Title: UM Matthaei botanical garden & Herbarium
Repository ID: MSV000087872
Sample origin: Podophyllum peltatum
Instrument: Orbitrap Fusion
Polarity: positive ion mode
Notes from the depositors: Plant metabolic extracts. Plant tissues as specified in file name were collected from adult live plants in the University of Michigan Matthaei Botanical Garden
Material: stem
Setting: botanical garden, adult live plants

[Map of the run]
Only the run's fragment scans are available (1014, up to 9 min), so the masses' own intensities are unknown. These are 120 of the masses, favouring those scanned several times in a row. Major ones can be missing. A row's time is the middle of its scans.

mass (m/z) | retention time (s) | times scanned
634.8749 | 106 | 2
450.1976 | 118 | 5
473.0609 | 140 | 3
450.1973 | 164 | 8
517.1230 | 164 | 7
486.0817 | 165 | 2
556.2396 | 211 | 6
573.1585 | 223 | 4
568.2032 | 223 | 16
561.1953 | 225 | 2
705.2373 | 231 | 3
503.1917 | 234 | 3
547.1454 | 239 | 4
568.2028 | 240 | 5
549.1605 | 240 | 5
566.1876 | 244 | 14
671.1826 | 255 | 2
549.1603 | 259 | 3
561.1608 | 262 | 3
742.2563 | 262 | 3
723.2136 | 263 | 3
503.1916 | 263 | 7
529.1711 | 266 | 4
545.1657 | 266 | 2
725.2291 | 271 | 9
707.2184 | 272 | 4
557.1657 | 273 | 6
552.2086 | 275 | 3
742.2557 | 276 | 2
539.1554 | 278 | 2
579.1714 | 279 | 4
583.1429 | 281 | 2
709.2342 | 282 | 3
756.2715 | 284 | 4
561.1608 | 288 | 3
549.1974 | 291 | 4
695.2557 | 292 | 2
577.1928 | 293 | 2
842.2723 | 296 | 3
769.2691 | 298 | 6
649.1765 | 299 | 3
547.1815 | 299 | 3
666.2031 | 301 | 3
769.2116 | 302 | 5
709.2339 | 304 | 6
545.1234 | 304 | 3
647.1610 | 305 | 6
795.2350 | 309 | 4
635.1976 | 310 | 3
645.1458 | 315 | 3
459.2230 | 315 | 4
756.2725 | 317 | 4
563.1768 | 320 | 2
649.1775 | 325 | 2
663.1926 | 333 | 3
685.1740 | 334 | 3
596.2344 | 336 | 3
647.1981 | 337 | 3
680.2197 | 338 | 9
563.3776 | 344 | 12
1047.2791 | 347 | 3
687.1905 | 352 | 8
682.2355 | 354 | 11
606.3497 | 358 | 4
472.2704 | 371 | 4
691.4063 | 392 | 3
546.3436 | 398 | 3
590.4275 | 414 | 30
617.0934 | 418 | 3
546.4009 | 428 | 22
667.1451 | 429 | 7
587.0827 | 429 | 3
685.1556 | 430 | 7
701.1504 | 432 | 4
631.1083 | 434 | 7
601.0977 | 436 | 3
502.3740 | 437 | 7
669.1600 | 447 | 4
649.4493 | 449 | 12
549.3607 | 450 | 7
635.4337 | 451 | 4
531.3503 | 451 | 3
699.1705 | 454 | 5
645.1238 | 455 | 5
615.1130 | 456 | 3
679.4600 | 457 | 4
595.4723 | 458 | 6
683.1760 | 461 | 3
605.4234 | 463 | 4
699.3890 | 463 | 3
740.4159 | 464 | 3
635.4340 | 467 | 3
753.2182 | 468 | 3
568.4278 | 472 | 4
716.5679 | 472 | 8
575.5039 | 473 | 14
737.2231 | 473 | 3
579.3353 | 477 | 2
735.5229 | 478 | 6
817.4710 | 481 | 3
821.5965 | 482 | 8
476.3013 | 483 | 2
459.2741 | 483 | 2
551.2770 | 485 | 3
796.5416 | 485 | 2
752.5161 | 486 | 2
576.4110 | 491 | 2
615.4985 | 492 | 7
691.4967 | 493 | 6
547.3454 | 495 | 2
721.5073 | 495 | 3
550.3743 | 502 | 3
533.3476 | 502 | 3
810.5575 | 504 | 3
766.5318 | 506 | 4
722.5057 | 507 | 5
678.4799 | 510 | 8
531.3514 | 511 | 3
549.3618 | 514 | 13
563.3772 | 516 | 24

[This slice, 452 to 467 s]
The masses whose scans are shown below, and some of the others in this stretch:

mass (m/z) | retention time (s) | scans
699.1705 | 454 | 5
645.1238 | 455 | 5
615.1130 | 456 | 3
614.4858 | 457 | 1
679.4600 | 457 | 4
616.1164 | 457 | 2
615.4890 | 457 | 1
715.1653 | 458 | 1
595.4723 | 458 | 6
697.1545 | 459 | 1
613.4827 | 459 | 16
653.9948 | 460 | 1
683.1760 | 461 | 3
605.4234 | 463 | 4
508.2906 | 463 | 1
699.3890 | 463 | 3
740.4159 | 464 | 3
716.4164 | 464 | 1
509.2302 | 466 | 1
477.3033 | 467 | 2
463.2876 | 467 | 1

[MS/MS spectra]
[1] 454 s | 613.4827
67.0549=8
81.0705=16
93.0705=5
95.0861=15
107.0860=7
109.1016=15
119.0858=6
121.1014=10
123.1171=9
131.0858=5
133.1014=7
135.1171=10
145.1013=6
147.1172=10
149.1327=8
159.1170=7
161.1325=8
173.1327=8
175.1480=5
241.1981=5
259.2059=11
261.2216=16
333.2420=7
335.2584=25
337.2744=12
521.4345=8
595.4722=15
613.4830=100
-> C39H65O5+; most likely C39H64O5 as [M+H]+. No structure assigned. Confidence 0.98. Likely class: Glycerolipids.
Peak formulas, by exact mass:
- m/z 613.4830 C39H65O5+ precursor
- m/z 595.4722 C39H63O4+ (H2O lost)
- m/z 521.4345 C36H57O2+ (C3H8O3 lost)
- m/z 337.2744 C21H37O3+
- m/z 335.2584 C21H35O3+
- m/z 333.2420 C21H33O3+
- m/z 261.2216 C18H29O+
- m/z 259.2059 C18H27O+
- m/z 175.1480 C13H19+
- m/z 173.1327 C13H17+
- m/z 161.1325 C12H17+
- m/z 159.1170 C12H15+
- m/z 149.1327 C11H17+
- m/z 147.1172 C11H15+
- m/z 145.1013 C11H13+
- m/z 135.1171 C10H15+
- m/z 133.1014 C10H13+
- m/z 131.0858 C10H11+
- m/z 123.1171 C9H15+
- m/z 121.1014 C9H13+
- m/z 119.0858 C9H11+
- m/z 109.1016 C8H13+
- m/z 107.0860 C8H11+
- m/z 95.0861 C7H11+
- m/z 93.0705 C7H9+
- m/z 81.0705 C6H9+
- m/z 67.0549 C5H7+

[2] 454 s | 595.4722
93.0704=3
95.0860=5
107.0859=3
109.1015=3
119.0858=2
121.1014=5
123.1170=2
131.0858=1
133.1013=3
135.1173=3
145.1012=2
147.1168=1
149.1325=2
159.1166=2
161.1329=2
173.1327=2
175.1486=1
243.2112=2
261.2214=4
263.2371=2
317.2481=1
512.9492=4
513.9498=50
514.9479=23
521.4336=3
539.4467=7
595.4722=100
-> Composition C39H63O4+; not identified further. A better scan would help confirm this.

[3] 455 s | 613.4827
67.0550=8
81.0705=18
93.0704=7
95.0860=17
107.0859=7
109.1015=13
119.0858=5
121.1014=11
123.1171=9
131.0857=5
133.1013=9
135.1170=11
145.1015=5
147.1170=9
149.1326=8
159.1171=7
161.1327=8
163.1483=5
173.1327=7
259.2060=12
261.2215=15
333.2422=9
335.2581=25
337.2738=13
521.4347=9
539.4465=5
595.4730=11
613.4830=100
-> C39H65O5+; most likely C39H64O5 as [M+H]+. No structure assigned. Confidence 0.98. Likely class: Glycerolipids.
Peak formulas, by exact mass:
- m/z 613.4830 C39H65O5+ precursor
- m/z 595.4730 C39H63O4+ (H2O lost)
- m/z 539.4465 C36H59O3+ (C3H6O2 lost)
- m/z 521.4347 C36H57O2+ (C3H8O3 lost)
- m/z 337.2738 C21H37O3+
- m/z 335.2581 C21H35O3+
- m/z 333.2422 C21H33O3+
- m/z 261.2215 C18H29O+
- m/z 259.2060 C18H27O+
- m/z 173.1327 C13H17+
- m/z 163.1483 C12H19+
- m/z 161.1327 C12H17+
- m/z 159.1171 C12H15+
- m/z 149.1326 C11H17+
- m/z 147.1170 C11H15+
- m/z 145.1015 C11H13+
- m/z 135.1170 C10H15+
- m/z 133.1013 C10H13+
- m/z 131.0857 C10H11+
- m/z 123.1171 C9H15+
- m/z 121.1014 C9H13+
- m/z 119.0858 C9H11+
- m/z 109.1015 C8H13+
- m/z 107.0859 C8H11+
- m/z 95.0860 C7H11+
- m/z 93.0704 C7H9+
- m/z 81.0705 C6H9+
- m/z 67.0550 C5H7+

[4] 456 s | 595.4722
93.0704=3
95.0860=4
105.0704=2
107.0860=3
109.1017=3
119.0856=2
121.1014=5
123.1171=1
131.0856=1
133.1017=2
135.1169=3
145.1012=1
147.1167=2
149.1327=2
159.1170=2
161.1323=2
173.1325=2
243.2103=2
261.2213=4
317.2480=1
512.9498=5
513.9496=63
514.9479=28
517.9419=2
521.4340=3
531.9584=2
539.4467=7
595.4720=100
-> Composition C39H63O4+; not identified further. A better scan would help confirm this.

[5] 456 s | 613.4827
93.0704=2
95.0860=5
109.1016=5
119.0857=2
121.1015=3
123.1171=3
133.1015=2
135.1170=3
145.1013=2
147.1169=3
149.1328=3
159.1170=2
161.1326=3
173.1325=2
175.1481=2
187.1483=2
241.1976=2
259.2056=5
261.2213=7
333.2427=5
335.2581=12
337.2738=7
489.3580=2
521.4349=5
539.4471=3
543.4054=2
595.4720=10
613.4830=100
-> C39H65O5+; most likely C39H64O5 as [M+H]+. No structure assigned. Confidence 0.95. Likely class: Glycerolipids.
Peak formulas, by exact mass:
- m/z 613.4830 C39H65O5+ precursor
- m/z 595.4720 C39H63O4+ (H2O lost)
- m/z 543.4054 C34H55O5+ (C5H10 lost)
- m/z 539.4471 C36H59O3+ (C3H6O2 lost)
- m/z 521.4349 C36H57O2+ (C3H8O3 lost)
- m/z 489.3580 C30H49O5+
- m/z 337.2738 C21H37O3+
- m/z 335.2581 C21H35O3+
- m/z 333.2427 C21H33O3+
- m/z 261.2213 C18H29O+
- m/z 259.2056 C18H27O+
- m/z 187.1483 C14H19+
- m/z 175.1481 C13H19+
- m/z 173.1325 C13H17+
- m/z 161.1326 C12H17+
- m/z 159.1170 C12H15+
- m/z 149.1328 C11H17+
- m/z 147.1169 C11H15+
- m/z 145.1013 C11H13+
- m/z 135.1170 C10H15+
- m/z 133.1015 C10H13+
- m/z 123.1171 C9H15+
- m/z 121.1015 C9H13+
- m/z 119.0857 C9H11+
- m/z 109.1016 C8H13+
- m/z 95.0860 C7H11+
- m/z 93.0704 C7H9+

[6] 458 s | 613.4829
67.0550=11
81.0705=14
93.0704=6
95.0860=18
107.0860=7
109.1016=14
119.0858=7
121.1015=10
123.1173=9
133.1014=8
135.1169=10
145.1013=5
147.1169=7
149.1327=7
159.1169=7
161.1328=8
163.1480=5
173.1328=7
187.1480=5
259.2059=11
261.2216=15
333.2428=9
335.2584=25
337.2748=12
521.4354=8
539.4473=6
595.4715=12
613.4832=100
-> C39H65O5+; most likely C39H64O5 as [M+H]+. No structure assigned. Confidence 0.98. Likely class: Glycerolipids.
Peak formulas, by exact mass:
- m/z 613.4832 C39H65O5+ precursor
- m/z 595.4715 C39H63O4+ (H2O lost)
- m/z 539.4473 C36H59O3+ (C3H6O2 lost)
- m/z 521.4354 C36H57O2+ (C3H8O3 lost)
- m/z 337.2748 C21H37O3+
- m/z 335.2584 C21H35O3+
- m/z 333.2428 C21H33O3+
- m/z 261.2216 C18H29O+
- m/z 259.2059 C18H27O+
- m/z 187.1480 C14H19+
- m/z 173.1328 C13H17+
- m/z 163.1480 C12H19+
- m/z 161.1328 C12H17+
- m/z 159.1169 C12H15+
- m/z 149.1327 C11H17+
- m/z 147.1169 C11H15+
- m/z 145.1013 C11H13+
- m/z 135.1169 C10H15+
- m/z 133.1014 C10H13+
- m/z 123.1173 C9H15+
- m/z 121.1015 C9H13+
- m/z 119.0858 C9H11+
- m/z 109.1016 C8H13+
- m/z 107.0860 C8H11+
- m/z 95.0860 C7H11+
- m/z 93.0704 C7H9+
- m/z 81.0705 C6H9+
- m/z 67.0550 C5H7+

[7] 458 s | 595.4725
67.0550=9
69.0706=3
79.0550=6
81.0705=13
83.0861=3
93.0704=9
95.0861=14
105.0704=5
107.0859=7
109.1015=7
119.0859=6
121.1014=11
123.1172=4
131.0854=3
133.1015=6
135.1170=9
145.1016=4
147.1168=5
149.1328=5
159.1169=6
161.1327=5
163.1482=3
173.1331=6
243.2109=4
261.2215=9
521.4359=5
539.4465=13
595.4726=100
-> Composition C39H63O4+; not identified further. Confidence 1.00. Likely class: Glycerolipids.
Peak formulas, by exact mass:
- m/z 595.4726 C39H63O4+ precursor
- m/z 539.4465 C36H59O3+ (C3H4O lost)
- m/z 521.4359 C36H57O2+ (C3H6O2 lost)
- m/z 261.2215 C18H29O+
- m/z 243.2109 C18H27+
- m/z 173.1331 C13H17+
- m/z 163.1482 C12H19+
- m/z 161.1327 C12H17+
- m/z 159.1169 C12H15+
- m/z 149.1328 C11H17+
- m/z 147.1168 C11H15+
- m/z 145.1016 C11H13+
- m/z 135.1170 C10H15+
- m/z 133.1015 C10H13+
- m/z 131.0854 C10H11+
- m/z 123.1172 C9H15+
- m/z 121.1014 C9H13+
- m/z 119.0859 C9H11+
- m/z 109.1015 C8H13+
- m/z 107.0859 C8H11+
- m/z 105.0704 C8H9+
- m/z 95.0861 C7H11+
- m/z 93.0704 C7H9+
- m/z 83.0861 C6H11+
- m/z 81.0705 C6H9+
- m/z 79.0550 C6H7+
- m/z 69.0706 C5H9+
- m/z 67.0550 C5H7+

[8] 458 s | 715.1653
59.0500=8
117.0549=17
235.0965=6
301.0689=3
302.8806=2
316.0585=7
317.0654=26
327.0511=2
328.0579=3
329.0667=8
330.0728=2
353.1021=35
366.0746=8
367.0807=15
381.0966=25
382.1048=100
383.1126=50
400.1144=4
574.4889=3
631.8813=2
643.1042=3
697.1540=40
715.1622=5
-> Losses from the precursor: H2O to 697.1540. Candidate ion formulas, none certain: C37H31O15+ 0.72; C35H32NaO15+ 0.17. The first would be C37H30O15 as [M+H]+. Assuming C37H31O15+: assigned product ions: 697.1540 C37H29O14+, 383.1126 C21H19O7+, 381.0966 C21H17O7+, 367.0807 C20H15O7+, 353.1021 C20H17O6+, 329.0667 C17H13O7+, 317.0654 C16H13O7+, 235.0965 C13H15O4+, 117.0549 C5H9O3+, 59.0500 C3H7O+. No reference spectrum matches.

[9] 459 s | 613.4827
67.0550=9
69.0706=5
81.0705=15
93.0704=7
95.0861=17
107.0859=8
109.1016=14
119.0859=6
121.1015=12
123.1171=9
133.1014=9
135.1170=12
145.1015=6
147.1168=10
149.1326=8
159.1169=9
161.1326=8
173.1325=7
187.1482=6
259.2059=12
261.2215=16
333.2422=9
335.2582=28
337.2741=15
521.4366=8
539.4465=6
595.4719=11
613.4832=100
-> C39H65O5+; most likely C39H64O5 as [M+H]+. No structure assigned. Confidence 0.98. Likely class: Glycerolipids.
Peak formulas, by exact mass:
- m/z 613.4832 C39H65O5+ precursor
- m/z 595.4719 C39H63O4+ (H2O lost)
- m/z 539.4465 C36H59O3+ (C3H6O2 lost)
- m/z 521.4366 C36H57O2+ (C3H8O3 lost)
- m/z 337.2741 C21H37O3+
- m/z 335.2582 C21H35O3+
- m/z 333.2422 C21H33O3+
- m/z 261.2215 C18H29O+
- m/z 259.2059 C18H27O+
- m/z 187.1482 C14H19+
- m/z 173.1325 C13H17+
- m/z 161.1326 C12H17+
- m/z 159.1169 C12H15+
- m/z 149.1326 C11H17+
- m/z 147.1168 C11H15+
- m/z 145.1015 C11H13+
- m/z 135.1170 C10H15+
- m/z 133.1014 C10H13+
- m/z 123.1171 C9H15+
- m/z 121.1015 C9H13+
- m/z 119.0859 C9H11+
- m/z 109.1016 C8H13+
- m/z 107.0859 C8H11+
- m/z 95.0861 C7H11+
- m/z 93.0704 C7H9+
- m/z 81.0705 C6H9+
- m/z 69.0706 C5H9+
- m/z 67.0550 C5H7+

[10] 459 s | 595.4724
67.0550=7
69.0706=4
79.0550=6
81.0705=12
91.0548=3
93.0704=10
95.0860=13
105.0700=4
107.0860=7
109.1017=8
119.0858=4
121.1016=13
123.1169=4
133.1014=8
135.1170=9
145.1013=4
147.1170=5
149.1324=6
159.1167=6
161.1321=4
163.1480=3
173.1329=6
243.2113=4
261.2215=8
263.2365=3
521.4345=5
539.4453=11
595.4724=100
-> Composition C39H63O4+; not identified further. Confidence 1.00. Likely class: Glycerolipids.
Peak formulas, by exact mass:
- m/z 595.4724 C39H63O4+ precursor
- m/z 539.4453 C36H59O3+ (C3H4O lost)
- m/z 521.4345 C36H57O2+ (C3H6O2 lost)
- m/z 263.2365 C18H31O+
- m/z 261.2215 C18H29O+
- m/z 243.2113 C18H27+
- m/z 173.1329 C13H17+
- m/z 163.1480 C12H19+
- m/z 161.1321 C12H17+
- m/z 159.1167 C12H15+
- m/z 149.1324 C11H17+
- m/z 147.1170 C11H15+
- m/z 145.1013 C11H13+
- m/z 135.1170 C10H15+
- m/z 133.1014 C10H13+
- m/z 123.1169 C9H15+
- m/z 121.1016 C9H13+
- m/z 119.0858 C9H11+
- m/z 109.1017 C8H13+
- m/z 107.0860 C8H11+
- m/z 105.0700 C8H9+
- m/z 95.0860 C7H11+
- m/z 93.0704 C7H9+
- m/z 91.0548 C7H7+
- m/z 81.0705 C6H9+
- m/z 79.0550 C6H7+
- m/z 69.0706 C5H9+
- m/z 67.0550 C5H7+

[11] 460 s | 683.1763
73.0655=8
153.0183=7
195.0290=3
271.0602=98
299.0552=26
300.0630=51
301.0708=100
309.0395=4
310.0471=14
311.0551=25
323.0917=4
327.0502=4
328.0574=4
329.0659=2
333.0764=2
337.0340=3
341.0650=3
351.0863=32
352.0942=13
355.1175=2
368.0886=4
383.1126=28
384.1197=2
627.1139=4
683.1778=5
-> C37H31O13+; most likely C37H30O13 as [M+H]+. No structure assigned. Confidence 0.94.
Peak formulas, by exact mass:
- m/z 683.1778 C37H31O13+ precursor
- m/z 383.1126 C21H19O7+
- m/z 352.0942 C20H16O6+•
- m/z 351.0863 C20H15O6+
- m/z 327.0502 C17H11O7+
- m/z 311.0551 C17H11O6+
- m/z 310.0471 C17H10O6+•
- m/z 301.0708 C16H13O6+
- m/z 300.0630 C16H12O6+•
- m/z 299.0552 C16H11O6+
- m/z 271.0602 C15H11O5+
- m/z 153.0183 C7H5O4+
- m/z 73.0655 C4H9O+

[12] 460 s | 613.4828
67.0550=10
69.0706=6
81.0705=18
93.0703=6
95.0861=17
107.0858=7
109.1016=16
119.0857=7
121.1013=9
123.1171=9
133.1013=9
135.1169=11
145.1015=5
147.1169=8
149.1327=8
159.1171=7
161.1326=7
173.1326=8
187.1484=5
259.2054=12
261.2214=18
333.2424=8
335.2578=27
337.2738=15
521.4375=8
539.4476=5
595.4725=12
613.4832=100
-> C39H65O5+; most likely C39H64O5 as [M+H]+. No structure assigned. Confidence 0.98. Likely class: Glycerolipids.
Peak formulas, by exact mass:
- m/z 613.4832 C39H65O5+ precursor
- m/z 595.4725 C39H63O4+ (H2O lost)
- m/z 539.4476 C36H59O3+ (C3H6O2 lost)
- m/z 521.4375 C36H57O2+ (C3H8O3 lost)
- m/z 337.2738 C21H37O3+
- m/z 335.2578 C21H35O3+
- m/z 333.2424 C21H33O3+
- m/z 261.2214 C18H29O+
- m/z 259.2054 C18H27O+
- m/z 187.1484 C14H19+
- m/z 173.1326 C13H17+
- m/z 161.1326 C12H17+
- m/z 159.1171 C12H15+
- m/z 149.1327 C11H17+
- m/z 147.1169 C11H15+
- m/z 145.1015 C11H13+
- m/z 135.1169 C10H15+
- m/z 133.1013 C10H13+
- m/z 123.1171 C9H15+
- m/z 121.1013 C9H13+
- m/z 119.0857 C9H11+
- m/z 109.1016 C8H13+
- m/z 107.0858 C8H11+
- m/z 95.0861 C7H11+
- m/z 93.0703 C7H9+
- m/z 81.0705 C6H9+
- m/z 69.0706 C5H9+
- m/z 67.0550 C5H7+

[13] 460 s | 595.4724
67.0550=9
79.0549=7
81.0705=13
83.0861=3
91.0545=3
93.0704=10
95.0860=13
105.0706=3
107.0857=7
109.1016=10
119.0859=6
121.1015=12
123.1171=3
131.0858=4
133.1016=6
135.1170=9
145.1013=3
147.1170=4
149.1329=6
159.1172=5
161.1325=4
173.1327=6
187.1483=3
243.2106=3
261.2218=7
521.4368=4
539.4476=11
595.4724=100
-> Composition C39H63O4+; not identified further. Confidence 1.00. Likely class: Glycerolipids.
Peak formulas, by exact mass:
- m/z 595.4724 C39H63O4+ precursor
- m/z 539.4476 C36H59O3+ (C3H4O lost)
- m/z 521.4368 C36H57O2+ (C3H6O2 lost)
- m/z 261.2218 C18H29O+
- m/z 243.2106 C18H27+
- m/z 187.1483 C14H19+
- m/z 173.1327 C13H17+
- m/z 161.1325 C12H17+
- m/z 159.1172 C12H15+
- m/z 149.1329 C11H17+
- m/z 147.1170 C11H15+
- m/z 145.1013 C11H13+
- m/z 135.1170 C10H15+
- m/z 133.1016 C10H13+
- m/z 131.0858 C10H11+
- m/z 123.1171 C9H15+
- m/z 121.1015 C9H13+
- m/z 119.0859 C9H11+
- m/z 109.1016 C8H13+
- m/z 107.0857 C8H11+
- m/z 105.0706 C8H9+
- m/z 95.0860 C7H11+
- m/z 93.0704 C7H9+
- m/z 91.0545 C7H7+
- m/z 83.0861 C6H11+
- m/z 81.0705 C6H9+
- m/z 79.0549 C6H7+
- m/z 67.0550 C5H7+

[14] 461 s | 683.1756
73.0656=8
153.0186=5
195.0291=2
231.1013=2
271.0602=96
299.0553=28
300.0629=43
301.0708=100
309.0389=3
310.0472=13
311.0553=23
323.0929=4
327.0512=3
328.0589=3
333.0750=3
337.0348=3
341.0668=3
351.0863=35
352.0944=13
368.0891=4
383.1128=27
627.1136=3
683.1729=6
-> C37H31O13+; most likely C37H30O13 as [M+H]+. No structure assigned. Confidence 0.94.
Peak formulas, by exact mass:
- m/z 683.1729 C37H31O13+ precursor
- m/z 383.1128 C21H19O7+
- m/z 352.0944 C20H16O6+•
- m/z 351.0863 C20H15O6+
- m/z 311.0553 C17H11O6+
- m/z 310.0472 C17H10O6+•
- m/z 301.0708 C16H13O6+
- m/z 300.0629 C16H12O6+•
- m/z 299.0553 C16H11O6+
- m/z 271.0602 C15H11O5+
- m/z 153.0186 C7H5O4+
- m/z 73.0656 C4H9O+

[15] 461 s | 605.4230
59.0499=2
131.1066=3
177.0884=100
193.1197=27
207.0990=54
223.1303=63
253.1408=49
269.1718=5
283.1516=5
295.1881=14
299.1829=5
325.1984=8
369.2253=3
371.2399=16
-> [M+Na]+ of C30H62O10; a weak lead is Polidocanol, CCCCCCCCCCCCOCCOCCOCCOCCOCCOCCOCCOCCOCCO or something close to it. This ion alone may not settle the call. Confidence 0.60.
Peak formulas, by exact mass:
- m/z 371.2399 C18H36NaO6+
- m/z 299.1829 C14H28NaO5+
- m/z 269.1718 C13H26NaO4+

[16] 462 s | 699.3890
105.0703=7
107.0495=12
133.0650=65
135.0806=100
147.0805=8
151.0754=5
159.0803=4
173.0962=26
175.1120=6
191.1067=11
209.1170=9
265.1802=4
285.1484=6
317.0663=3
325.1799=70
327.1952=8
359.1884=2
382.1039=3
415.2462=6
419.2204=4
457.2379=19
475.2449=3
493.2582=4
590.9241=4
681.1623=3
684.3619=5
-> [M+H]+ of C43H54O8; a weak lead is CCCCOCC(O)COc1ccc(C(C)(C)c2ccc(OCC(O)COc3ccc(C(C)(C)c4ccc(OCC5CO5)cc4)cc3)cc2)cc1 or something close to it. Confidence 0.52. Likely class: Benzene and substituted derivatives.
Chance of each structure for C43H54O8 [M+H]+:
- CCCCOCC(O)COc1ccc(C(C)(C)c2ccc(OCC(O)COc3ccc(C(C)(C)c4ccc(OCC5CO5)cc4)cc3)cc2)cc1 40%
- CC(C)COCC(O)COc1ccc(C(C)(C)c2ccc(OCC(O)COc3ccc(C(C)(C)c4ccc(OCC5CO5)cc4)cc3)cc2)cc1 12%
- other 48%
Peak formulas, by exact mass:
- m/z 493.2582 C30H37O6+
- m/z 457.2379 C30H33O4+
- m/z 415.2462 C25H35O5+
- m/z 327.1952 C21H27O3+
- m/z 325.1799 C21H25O3+
- m/z 285.1484 C18H21O3+
- m/z 209.1170 C12H17O3+
- m/z 191.1067 C12H15O2+
- m/z 175.1120 C12H15O+
- m/z 173.0962 C12H13O+
- m/z 151.0754 C9H11O2+
- m/z 147.0805 C10H11O+
- m/z 135.0806 C9H11O+
- m/z 133.0650 C9H9O+
- m/z 107.0495 C7H7O+
- m/z 105.0703 C8H9+

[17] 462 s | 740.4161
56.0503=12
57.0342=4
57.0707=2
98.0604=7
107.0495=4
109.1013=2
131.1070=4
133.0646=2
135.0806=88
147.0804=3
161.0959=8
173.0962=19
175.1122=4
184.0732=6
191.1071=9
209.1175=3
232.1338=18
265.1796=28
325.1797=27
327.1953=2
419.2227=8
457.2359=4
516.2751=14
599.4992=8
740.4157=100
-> Tentative composition C45H58NO8+. Confidence 0.59.
Peak formulas, by exact mass:
- m/z 740.4157 C45H58NO8+ precursor
- m/z 516.2751 C32H38NO5+
- m/z 457.2359 C30H33O4+
- m/z 419.2227 C27H31O4+
- m/z 325.1797 C21H25O3+
- m/z 265.1796 C16H25O3+
- m/z 232.1338 C14H18NO2+
- m/z 191.1071 C12H15O2+
- m/z 175.1122 C12H15O+
- m/z 173.0962 C12H13O+
- m/z 161.0959 C11H13O+
- m/z 135.0806 C9H11O+
- m/z 131.1070 C7H15O2+
- m/z 107.0495 C7H7O+
- m/z 98.0604 C5H8NO+
- m/z 57.0342 C3H5O+
- m/z 56.0503 C3H6N+

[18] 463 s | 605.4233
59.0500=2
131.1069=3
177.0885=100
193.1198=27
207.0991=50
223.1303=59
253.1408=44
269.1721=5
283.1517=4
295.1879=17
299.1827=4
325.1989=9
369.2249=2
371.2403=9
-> [M+Na]+ of C30H62O10; a weak lead is Polidocanol, CCCCCCCCCCCCOCCOCCOCCOCCOCCOCCOCCOCCOCCO or something close to it. This ion alone may not settle the call. Confidence 0.69.
Peak formulas, by exact mass:
- m/z 371.2403 C18H36NaO6+
- m/z 299.1827 C14H28NaO5+
- m/z 269.1721 C13H26NaO4+

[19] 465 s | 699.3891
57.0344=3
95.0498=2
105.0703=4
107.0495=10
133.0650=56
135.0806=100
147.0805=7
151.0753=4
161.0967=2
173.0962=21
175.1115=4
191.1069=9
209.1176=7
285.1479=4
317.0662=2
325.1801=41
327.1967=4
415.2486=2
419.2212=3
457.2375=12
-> [M+H]+ of C43H54O8; a weak lead is CCCCOCC(O)COc1ccc(C(C)(C)c2ccc(OCC(O)COc3ccc(C(C)(C)c4ccc(OCC5CO5)cc4)cc3)cc2)cc1 or something close to it. Confidence 0.52. Likely class: Benzene and substituted derivatives.
Chance of each structure for C43H54O8 [M+H]+:
- CCCCOCC(O)COc1ccc(C(C)(C)c2ccc(OCC(O)COc3ccc(C(C)(C)c4ccc(OCC5CO5)cc4)cc3)cc2)cc1 40%
- CC(C)COCC(O)COc1ccc(C(C)(C)c2ccc(OCC(O)COc3ccc(C(C)(C)c4ccc(OCC5CO5)cc4)cc3)cc2)cc1 12%
- other 48%
Peak formulas, by exact mass:
- m/z 457.2375 C30H33O4+
- m/z 325.1801 C21H25O3+
- m/z 209.1176 C12H17O3+
- m/z 191.1069 C12H15O2+
- m/z 175.1115 C12H15O+
- m/z 173.0962 C12H13O+
- m/z 151.0753 C9H11O2+
- m/z 147.0805 C10H11O+
- m/z 135.0806 C9H11O+
- m/z 133.0650 C9H9O+
- m/z 107.0495 C7H7O+
- m/z 105.0703 C8H9+

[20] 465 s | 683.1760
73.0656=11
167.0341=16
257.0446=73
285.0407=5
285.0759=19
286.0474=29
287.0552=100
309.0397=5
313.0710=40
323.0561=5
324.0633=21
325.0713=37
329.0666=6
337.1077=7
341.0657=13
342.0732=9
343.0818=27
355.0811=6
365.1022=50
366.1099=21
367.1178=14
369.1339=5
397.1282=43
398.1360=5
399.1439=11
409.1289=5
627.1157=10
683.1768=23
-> C37H31O13+; most likely C37H30O13 as [M+H]+. No structure assigned. A better scan would help confirm this. Confidence 0.83.
Peak formulas, by exact mass:
- m/z 683.1768 C37H31O13+ precursor
- m/z 627.1157 C33H23O13+ (C4H8 lost)
- m/z 409.1289 C23H21O7+
- m/z 399.1439 C22H23O7+
- m/z 397.1282 C22H21O7+
- m/z 369.1339 C21H21O6+
- m/z 367.1178 C21H19O6+
- m/z 366.1099 C21H18O6+•
- m/z 365.1022 C21H17O6+
- m/z 355.0811 C19H15O7+
- m/z 343.0818 C18H15O7+
- m/z 341.0657 C18H13O7+
- m/z 337.1077 C20H17O5+
- m/z 329.0666 C17H13O7+
- m/z 325.0713 C18H13O6+
- m/z 324.0633 C18H12O6+•
- m/z 323.0561 C18H11O6+
- m/z 313.0710 C17H13O6+
- m/z 309.0397 C17H9O6+
- m/z 287.0552 C15H11O6+
- m/z 286.0474 C15H10O6+•
- m/z 285.0759 C16H13O5+
- m/z 285.0407 C15H9O6+
- m/z 257.0446 C14H9O5+
- m/z 167.0341 C8H7O4+
- m/z 73.0656 C4H9O+

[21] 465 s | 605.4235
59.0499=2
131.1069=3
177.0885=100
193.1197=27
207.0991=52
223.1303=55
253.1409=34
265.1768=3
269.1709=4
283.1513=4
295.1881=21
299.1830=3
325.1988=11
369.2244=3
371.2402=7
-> Likely Polidocanol, CCCCCCCCCCCCOCCOCCOCCOCCOCCOCCOCCOCCOCCO or a close isomer (C30H62O10, [M+Na]+). This ion alone may not settle the call. Confidence 0.74.
Peak formulas, by exact mass:
- m/z 371.2402 C18H36NaO6+

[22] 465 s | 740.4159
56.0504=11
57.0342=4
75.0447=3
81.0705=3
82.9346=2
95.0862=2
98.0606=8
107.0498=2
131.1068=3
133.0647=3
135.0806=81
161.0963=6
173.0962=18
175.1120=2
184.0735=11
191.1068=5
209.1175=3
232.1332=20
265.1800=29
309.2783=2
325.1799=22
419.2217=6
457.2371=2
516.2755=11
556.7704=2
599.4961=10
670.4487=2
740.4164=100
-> Tentative composition C45H58NO8+. Confidence 0.59.
Peak formulas, by exact mass:
- m/z 740.4164 C45H58NO8+ precursor
- m/z 516.2755 C32H38NO5+
- m/z 419.2217 C27H31O4+
- m/z 325.1799 C21H25O3+
- m/z 265.1800 C16H25O3+
- m/z 232.1332 C14H18NO2+
- m/z 209.1175 C12H17O3+
- m/z 191.1068 C12H15O2+
- m/z 173.0962 C12H13O+
- m/z 161.0963 C11H13O+
- m/z 135.0806 C9H11O+
- m/z 131.1068 C7H15O2+
- m/z 98.0606 C5H8NO+
- m/z 75.0447 C3H7O2+
- m/z 57.0342 C3H5O+
- m/z 56.0504 C3H6N+

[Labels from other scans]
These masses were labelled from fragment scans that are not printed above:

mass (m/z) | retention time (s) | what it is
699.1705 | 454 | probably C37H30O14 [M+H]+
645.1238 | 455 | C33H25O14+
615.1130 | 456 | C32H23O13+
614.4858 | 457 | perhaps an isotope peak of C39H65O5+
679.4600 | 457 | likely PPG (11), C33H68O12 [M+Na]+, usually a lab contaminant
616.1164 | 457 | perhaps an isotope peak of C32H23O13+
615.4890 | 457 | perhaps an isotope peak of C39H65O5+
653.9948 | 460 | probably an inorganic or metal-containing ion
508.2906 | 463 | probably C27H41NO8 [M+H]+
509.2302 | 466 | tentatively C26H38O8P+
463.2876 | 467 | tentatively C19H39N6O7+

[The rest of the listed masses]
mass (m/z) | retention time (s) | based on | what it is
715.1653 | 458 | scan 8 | unassigned
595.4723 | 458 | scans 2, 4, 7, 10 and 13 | probably C39H63O4+
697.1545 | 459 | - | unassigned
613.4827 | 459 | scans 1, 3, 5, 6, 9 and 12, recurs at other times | probably C39H64O5 [M+H]+ (perhaps background, or a peak's tail)
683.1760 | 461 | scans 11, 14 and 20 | probably C37H30O13 [M+H]+
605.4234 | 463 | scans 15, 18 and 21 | likely Polidocanol or an isomer, C30H62O10 [M+Na]+, usually a lab contaminant
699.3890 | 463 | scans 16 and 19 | tentatively CCCCOCC(O)COc1ccc(C(C)(C)c2ccc(OCC(O)COc3ccc(C(C)(C)c4ccc(OCC5CO5)cc4)cc3)cc2)cc1 or an isomer, C43H54O8 [M+H]+
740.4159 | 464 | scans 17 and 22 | tentatively C45H58NO8+
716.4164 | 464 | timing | probably [M+NH4]+ of the molecule that gives 699.3890 (C43H54O8)
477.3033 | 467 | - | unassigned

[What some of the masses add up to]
- At 463 s, 2 masses probably come from one molecule, tentatively CCCCOCC(O)COc1ccc(C(C)(C)c2ccc(OCC(O)COc3ccc(C(C)(C)c4ccc(OCC5CO5)cc4)cc3)cc2)cc1 or an isomer (C43H54O8): 699.3890 [M+H]+ and 716.4164 [M+NH4]+.